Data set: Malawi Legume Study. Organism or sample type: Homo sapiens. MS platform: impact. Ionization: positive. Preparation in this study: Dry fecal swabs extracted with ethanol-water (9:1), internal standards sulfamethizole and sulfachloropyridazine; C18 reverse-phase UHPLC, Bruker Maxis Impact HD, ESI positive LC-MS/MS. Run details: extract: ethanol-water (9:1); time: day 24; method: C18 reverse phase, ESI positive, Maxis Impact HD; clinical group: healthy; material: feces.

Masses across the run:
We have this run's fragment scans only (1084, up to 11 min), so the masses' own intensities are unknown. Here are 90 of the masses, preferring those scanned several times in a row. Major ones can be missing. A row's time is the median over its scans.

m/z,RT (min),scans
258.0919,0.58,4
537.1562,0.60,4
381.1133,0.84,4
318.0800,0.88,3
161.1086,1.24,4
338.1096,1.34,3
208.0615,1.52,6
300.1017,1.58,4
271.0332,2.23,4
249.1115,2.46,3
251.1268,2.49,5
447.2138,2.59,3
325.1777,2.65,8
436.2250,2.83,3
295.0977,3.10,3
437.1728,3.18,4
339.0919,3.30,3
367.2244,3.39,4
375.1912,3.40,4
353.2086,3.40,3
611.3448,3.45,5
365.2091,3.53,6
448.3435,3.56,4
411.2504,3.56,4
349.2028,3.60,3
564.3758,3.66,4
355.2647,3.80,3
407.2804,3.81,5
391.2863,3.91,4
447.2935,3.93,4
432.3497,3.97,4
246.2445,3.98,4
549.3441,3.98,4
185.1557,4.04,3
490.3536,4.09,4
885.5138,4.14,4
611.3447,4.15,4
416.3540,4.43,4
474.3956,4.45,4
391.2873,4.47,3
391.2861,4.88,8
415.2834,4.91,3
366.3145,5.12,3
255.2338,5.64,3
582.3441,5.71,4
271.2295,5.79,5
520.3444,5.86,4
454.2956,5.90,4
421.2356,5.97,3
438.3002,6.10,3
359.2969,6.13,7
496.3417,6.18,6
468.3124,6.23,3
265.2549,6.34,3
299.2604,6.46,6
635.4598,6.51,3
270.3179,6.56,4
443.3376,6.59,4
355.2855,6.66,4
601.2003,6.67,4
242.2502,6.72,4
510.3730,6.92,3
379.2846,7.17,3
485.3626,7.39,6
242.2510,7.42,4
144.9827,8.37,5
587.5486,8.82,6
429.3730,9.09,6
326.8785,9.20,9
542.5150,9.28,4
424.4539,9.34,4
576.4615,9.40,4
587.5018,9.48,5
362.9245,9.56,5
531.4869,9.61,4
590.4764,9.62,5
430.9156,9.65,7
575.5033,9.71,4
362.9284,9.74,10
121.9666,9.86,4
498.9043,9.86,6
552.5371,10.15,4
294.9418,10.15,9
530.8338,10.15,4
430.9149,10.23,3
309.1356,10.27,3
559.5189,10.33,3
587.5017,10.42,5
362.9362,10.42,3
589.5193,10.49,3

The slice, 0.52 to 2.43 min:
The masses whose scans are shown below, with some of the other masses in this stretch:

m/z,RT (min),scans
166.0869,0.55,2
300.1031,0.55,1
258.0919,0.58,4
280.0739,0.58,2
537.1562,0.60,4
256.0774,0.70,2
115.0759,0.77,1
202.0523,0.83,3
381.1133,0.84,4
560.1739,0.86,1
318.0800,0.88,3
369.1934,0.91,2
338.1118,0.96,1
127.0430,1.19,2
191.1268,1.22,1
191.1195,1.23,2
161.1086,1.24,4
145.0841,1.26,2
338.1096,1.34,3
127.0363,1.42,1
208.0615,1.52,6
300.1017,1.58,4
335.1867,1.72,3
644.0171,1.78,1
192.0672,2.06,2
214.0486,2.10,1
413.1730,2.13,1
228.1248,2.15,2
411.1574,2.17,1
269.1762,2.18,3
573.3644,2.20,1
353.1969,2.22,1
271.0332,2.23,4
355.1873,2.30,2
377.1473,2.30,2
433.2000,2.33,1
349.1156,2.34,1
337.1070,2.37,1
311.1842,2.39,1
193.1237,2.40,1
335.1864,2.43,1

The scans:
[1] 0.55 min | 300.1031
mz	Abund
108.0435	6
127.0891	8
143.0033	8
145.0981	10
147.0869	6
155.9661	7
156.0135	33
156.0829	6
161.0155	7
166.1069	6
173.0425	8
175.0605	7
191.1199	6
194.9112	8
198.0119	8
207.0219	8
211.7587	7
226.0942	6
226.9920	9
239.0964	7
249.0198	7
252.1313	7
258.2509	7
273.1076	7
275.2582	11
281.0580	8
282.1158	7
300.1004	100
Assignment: Best ion formula, uncertain: C12H18N3O4S+. A better scan would help confirm this.

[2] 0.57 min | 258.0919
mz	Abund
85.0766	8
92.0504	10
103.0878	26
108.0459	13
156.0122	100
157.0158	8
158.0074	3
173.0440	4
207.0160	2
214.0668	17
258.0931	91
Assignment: C10H16N3O3S+; most likely C10H15N3O3S as [M+H]+. No structure assigned. (p = 0.98).
Peak assignments:
  m/z 85.0766 C4H9N2+
  m/z 92.0504 C6H6N+
  m/z 103.0878 C4H11N2O+
  m/z 156.0122 C6H6NO2S+
  m/z 258.0931 C10H16N3O3S+ precursor

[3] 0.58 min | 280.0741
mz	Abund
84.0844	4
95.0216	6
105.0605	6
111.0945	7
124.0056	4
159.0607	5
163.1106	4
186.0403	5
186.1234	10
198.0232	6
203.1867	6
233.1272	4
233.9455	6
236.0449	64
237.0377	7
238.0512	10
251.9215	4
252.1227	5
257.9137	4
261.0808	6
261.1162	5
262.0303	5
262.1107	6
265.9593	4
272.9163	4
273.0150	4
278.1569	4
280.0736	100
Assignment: Appears at about the same time as scan 2, and together they fit one molecule, C10H15N3O3S, as [M+H]+ there and [M+Na]+ here. That would make the ion C10H15N3NaO3S+.
Peak assignments:
  m/z 95.0216 C2H4N2NaO+
  m/z 124.0056 C2H6NO3S+
  m/z 198.0232 C8H8NO3S+ (C2H7N2Na lost)
  m/z 236.0449 C8H11N3NaO2S+ (C2H4O lost)
  m/z 280.0736 C10H15N3NaO3S+ precursor

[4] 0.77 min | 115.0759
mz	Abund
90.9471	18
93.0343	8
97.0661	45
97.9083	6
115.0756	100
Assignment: C6H11O2+; most likely C6H10O2 as [M+H]+. No structure assigned. (p = 0.91).
Structure candidates for C6H10O2 [M+H]+, most likely first:
  Caprolactone, O=C1CCCCCO1, p=0.13
  Cyclopentanecarboxylic acid, O=C(O)C1CCCC1, p=0.06
  something else, p=0.81
Peak assignments:
  m/z 97.0661 C6H9O+ (H2O lost)
  m/z 115.0756 C6H11O2+ precursor

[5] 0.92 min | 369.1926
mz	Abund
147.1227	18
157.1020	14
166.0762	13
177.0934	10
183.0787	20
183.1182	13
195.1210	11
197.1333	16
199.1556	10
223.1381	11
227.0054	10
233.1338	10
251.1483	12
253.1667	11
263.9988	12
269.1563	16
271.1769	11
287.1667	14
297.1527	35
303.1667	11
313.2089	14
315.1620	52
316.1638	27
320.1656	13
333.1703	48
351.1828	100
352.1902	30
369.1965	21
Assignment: Precursor loses H2O to 351.1828, 2 H2O to 333.1703, 3 H2O to 315.1620. Low-mass fragments fit 157.1020 C12H13+.

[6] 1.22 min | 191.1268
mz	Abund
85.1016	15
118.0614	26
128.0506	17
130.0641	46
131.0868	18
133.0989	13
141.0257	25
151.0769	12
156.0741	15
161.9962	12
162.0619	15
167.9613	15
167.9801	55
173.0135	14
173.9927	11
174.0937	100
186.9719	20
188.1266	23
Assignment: Low-mass fragments fit 85.1016 C6H13+.

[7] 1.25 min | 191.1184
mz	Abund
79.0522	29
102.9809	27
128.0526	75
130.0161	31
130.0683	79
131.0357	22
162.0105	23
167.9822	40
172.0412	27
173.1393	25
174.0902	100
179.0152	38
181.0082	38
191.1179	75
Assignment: C11H15N2O+; most likely C11H14N2O as [M+H]+. No structure assigned.

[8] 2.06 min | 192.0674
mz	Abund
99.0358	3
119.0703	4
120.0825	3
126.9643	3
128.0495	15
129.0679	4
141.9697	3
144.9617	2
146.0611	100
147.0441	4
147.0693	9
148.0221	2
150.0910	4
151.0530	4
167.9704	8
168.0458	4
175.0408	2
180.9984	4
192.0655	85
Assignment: C10H10NO3+; most likely C10H9NO3 as [M+H]+. No structure assigned. A better scan would help confirm this. (p = 0.78).
Structure candidates for C10H9NO3 [M+H]+, most likely first:
  5-hydroxyindole-3-acetic acid, O=C(O)Cc1c[nH]c2ccc(O)cc12, p=0.25
  something else, p=0.75
Peak assignments:
  m/z 128.0495 C9H6N+ (CH2O2 + H2O lost)
  m/z 146.0611 C9H8NO+ (CH2O2 lost)
  m/z 147.0441 C9H7O2+ (CH3NO lost)
  m/z 192.0655 C10H10NO3+ precursor

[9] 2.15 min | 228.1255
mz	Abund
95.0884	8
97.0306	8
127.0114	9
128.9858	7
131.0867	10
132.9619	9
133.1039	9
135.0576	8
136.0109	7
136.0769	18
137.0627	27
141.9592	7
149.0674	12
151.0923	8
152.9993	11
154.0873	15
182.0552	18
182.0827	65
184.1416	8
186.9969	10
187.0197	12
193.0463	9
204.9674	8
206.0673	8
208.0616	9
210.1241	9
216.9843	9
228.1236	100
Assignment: Precursor loses C2H6O to 182.0827, C3H9NO2 to 137.0627. Low-mass fragments fit 154.0873 C8H12NO2+, 136.0769 C8H10NO+. Possible markers: 136.0769 (tyrosine immonium).

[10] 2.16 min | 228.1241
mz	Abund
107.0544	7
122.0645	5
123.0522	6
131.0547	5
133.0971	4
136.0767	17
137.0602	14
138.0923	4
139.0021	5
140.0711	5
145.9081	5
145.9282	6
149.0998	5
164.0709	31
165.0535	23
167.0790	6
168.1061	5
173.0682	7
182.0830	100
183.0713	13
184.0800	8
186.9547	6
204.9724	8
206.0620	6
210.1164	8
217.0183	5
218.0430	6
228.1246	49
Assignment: Best ion formula, uncertain: C11H18NO4+. A better scan would help confirm this.

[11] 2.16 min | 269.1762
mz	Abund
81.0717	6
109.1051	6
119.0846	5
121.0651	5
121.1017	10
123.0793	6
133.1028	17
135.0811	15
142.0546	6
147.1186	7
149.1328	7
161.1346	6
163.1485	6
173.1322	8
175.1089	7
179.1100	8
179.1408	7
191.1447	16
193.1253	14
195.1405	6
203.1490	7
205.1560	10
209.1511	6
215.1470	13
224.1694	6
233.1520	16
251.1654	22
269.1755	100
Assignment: Best ion formula, uncertain: C15H25O4+.

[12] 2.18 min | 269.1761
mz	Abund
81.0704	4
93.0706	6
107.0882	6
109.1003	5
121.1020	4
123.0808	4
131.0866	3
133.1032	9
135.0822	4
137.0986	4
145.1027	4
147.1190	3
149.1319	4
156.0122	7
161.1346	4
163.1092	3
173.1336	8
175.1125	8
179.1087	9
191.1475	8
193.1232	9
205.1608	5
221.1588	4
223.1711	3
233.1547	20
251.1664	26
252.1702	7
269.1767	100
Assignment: Best ion formula, uncertain: C15H25O4+. A better scan would help confirm this.

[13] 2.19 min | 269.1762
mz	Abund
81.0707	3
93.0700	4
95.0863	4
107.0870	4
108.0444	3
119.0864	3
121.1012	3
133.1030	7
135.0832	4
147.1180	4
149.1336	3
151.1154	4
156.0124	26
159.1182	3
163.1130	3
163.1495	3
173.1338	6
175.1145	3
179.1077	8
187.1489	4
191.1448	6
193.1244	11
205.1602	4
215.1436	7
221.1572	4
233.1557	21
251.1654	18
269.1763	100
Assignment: Composition C15H25O4+; not identified further. A better scan would help confirm this.

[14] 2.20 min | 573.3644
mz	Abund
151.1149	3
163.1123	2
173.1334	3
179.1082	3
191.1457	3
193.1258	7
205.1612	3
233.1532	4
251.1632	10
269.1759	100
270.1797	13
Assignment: Composition C30H53O10+; not identified further. (p = 0.95).
Peak assignments:
  m/z 233.1532 C15H21O2+
  m/z 251.1632 C15H23O3+
  m/z 269.1759 C15H25O4+

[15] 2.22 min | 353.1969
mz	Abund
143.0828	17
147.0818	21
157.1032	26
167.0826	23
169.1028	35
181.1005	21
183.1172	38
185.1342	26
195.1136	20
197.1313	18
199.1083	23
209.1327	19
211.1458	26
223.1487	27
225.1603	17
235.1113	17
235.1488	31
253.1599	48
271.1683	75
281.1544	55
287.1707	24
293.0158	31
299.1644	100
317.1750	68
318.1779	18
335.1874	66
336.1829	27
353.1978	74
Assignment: C19H29O6+; most likely C19H28O6 as [M+H]+. No structure assigned. (p = 0.80).
Peak assignments:
  m/z 147.0818 C10H11O+
  m/z 181.1005 C14H13+
  m/z 183.1172 C14H15+
  m/z 209.1327 C16H17+
  m/z 223.1487 C17H19+
  m/z 235.1113 C17H15O+
  m/z 235.1488 C18H19+
  m/z 253.1599 C18H21O+
  m/z 271.1683 C18H23O2+
  m/z 281.1544 C19H21O2+
  m/z 299.1644 C19H23O3+ (3 H2O lost)
  m/z 317.1750 C19H25O4+ (2 H2O lost)
  m/z 335.1874 C19H27O5+ (H2O lost)
  m/z 353.1978 C19H29O6+ precursor

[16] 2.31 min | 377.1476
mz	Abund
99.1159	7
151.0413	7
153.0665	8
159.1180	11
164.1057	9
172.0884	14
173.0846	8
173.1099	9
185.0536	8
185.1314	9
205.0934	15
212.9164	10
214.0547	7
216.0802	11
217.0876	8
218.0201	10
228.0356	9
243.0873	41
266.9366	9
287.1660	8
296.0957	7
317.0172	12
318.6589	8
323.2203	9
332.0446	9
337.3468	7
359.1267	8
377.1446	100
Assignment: [M+H]+ of C17H20N4O6; best candidate, uncertain: Riboflavin, Cc1cc2nc3c(=O)[nH]c(=O)nc-3n(CC(O)C(O)C(O)CO)c2cc1C.

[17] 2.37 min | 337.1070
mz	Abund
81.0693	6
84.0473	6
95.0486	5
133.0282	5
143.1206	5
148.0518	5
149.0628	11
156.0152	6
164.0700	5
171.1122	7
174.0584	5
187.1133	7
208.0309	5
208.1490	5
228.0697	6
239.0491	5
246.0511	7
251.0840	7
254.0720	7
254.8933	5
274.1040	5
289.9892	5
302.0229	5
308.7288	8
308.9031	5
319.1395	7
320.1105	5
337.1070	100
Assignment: Best ion formula, uncertain: C18H18NaO5+. Another ion of the same compound would help confirm this.

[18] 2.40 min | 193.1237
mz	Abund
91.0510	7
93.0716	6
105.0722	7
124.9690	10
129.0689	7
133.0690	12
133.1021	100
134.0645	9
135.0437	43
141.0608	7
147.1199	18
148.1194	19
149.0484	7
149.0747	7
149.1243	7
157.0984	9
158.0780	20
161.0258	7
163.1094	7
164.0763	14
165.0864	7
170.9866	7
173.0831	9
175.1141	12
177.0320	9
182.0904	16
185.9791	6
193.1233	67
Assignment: Best ion formula, uncertain: C12H17O2+. (p = 0.86).
Structure candidates for C12H18O3 [M+H-H2O]+, most likely first:
  Jasmonic acid, CCC=CCC1C(=O)CCC1CC(=O)O, p=0.26
  something else, p=0.74
Peak assignments:
  m/z 129.0689 C10H9+
  m/z 133.1021 C10H13+ (C2H4O2 lost)
  m/z 135.0437 C8H7O2+ (C4H10 lost)
  m/z 193.1233 C12H17O2+ precursor

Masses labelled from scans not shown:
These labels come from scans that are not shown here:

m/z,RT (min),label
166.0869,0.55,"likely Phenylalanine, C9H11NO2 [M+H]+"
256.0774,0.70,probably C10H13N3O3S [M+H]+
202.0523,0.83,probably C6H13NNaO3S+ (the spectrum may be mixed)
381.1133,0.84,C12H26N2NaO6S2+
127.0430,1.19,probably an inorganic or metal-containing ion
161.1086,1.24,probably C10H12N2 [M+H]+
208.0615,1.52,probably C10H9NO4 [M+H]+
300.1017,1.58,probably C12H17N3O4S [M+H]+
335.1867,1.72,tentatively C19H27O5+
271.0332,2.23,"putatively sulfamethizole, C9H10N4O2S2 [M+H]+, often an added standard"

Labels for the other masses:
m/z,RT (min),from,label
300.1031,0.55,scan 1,tentatively C12H18N3O4S+
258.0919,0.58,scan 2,probably C10H15N3O3S [M+H]+
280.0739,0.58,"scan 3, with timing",probably [M+Na]+ of the molecule that gives 258.0919 (C10H15N3O3S)
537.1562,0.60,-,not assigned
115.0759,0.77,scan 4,probably C6H10O2 [M+H]+
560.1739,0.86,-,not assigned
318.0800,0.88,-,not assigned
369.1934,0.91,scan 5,not assigned
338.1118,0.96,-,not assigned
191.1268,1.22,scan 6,not assigned
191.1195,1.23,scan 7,probably C11H14N2O [M+H]+
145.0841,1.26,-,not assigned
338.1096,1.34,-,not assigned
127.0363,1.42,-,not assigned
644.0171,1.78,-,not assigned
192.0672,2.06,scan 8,probably C10H9NO3 [M+H]+
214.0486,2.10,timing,probably [M+Na]+ of the molecule that gives 192.0672 (C10H9NO3)
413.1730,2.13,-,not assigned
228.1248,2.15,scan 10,tentatively C11H18NO4+
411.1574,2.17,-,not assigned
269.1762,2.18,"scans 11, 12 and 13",tentatively C15H25O4+
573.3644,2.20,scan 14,C30H53O10+
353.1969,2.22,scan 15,probably C19H28O6 [M+H]+
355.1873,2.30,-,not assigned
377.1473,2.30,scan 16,"tentatively Riboflavin, C17H20N4O6 [M+H]+"
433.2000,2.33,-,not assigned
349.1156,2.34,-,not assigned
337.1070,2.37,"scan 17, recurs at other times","tentatively C18H18NaO5+ (perhaps background, or a peak's tail)"
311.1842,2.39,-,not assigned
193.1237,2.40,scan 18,tentatively C12H17O2+
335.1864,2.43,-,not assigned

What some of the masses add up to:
- At 0.58 min, 2 masses probably come from one molecule, C10H15N3O3S: 258.0919 [M+H]+ and 280.0739 [M+Na]+.
- At 2.06 min, 2 masses probably come from one molecule, C10H9NO3: 192.0672 [M+H]+ and 214.0486 [M+Na]+.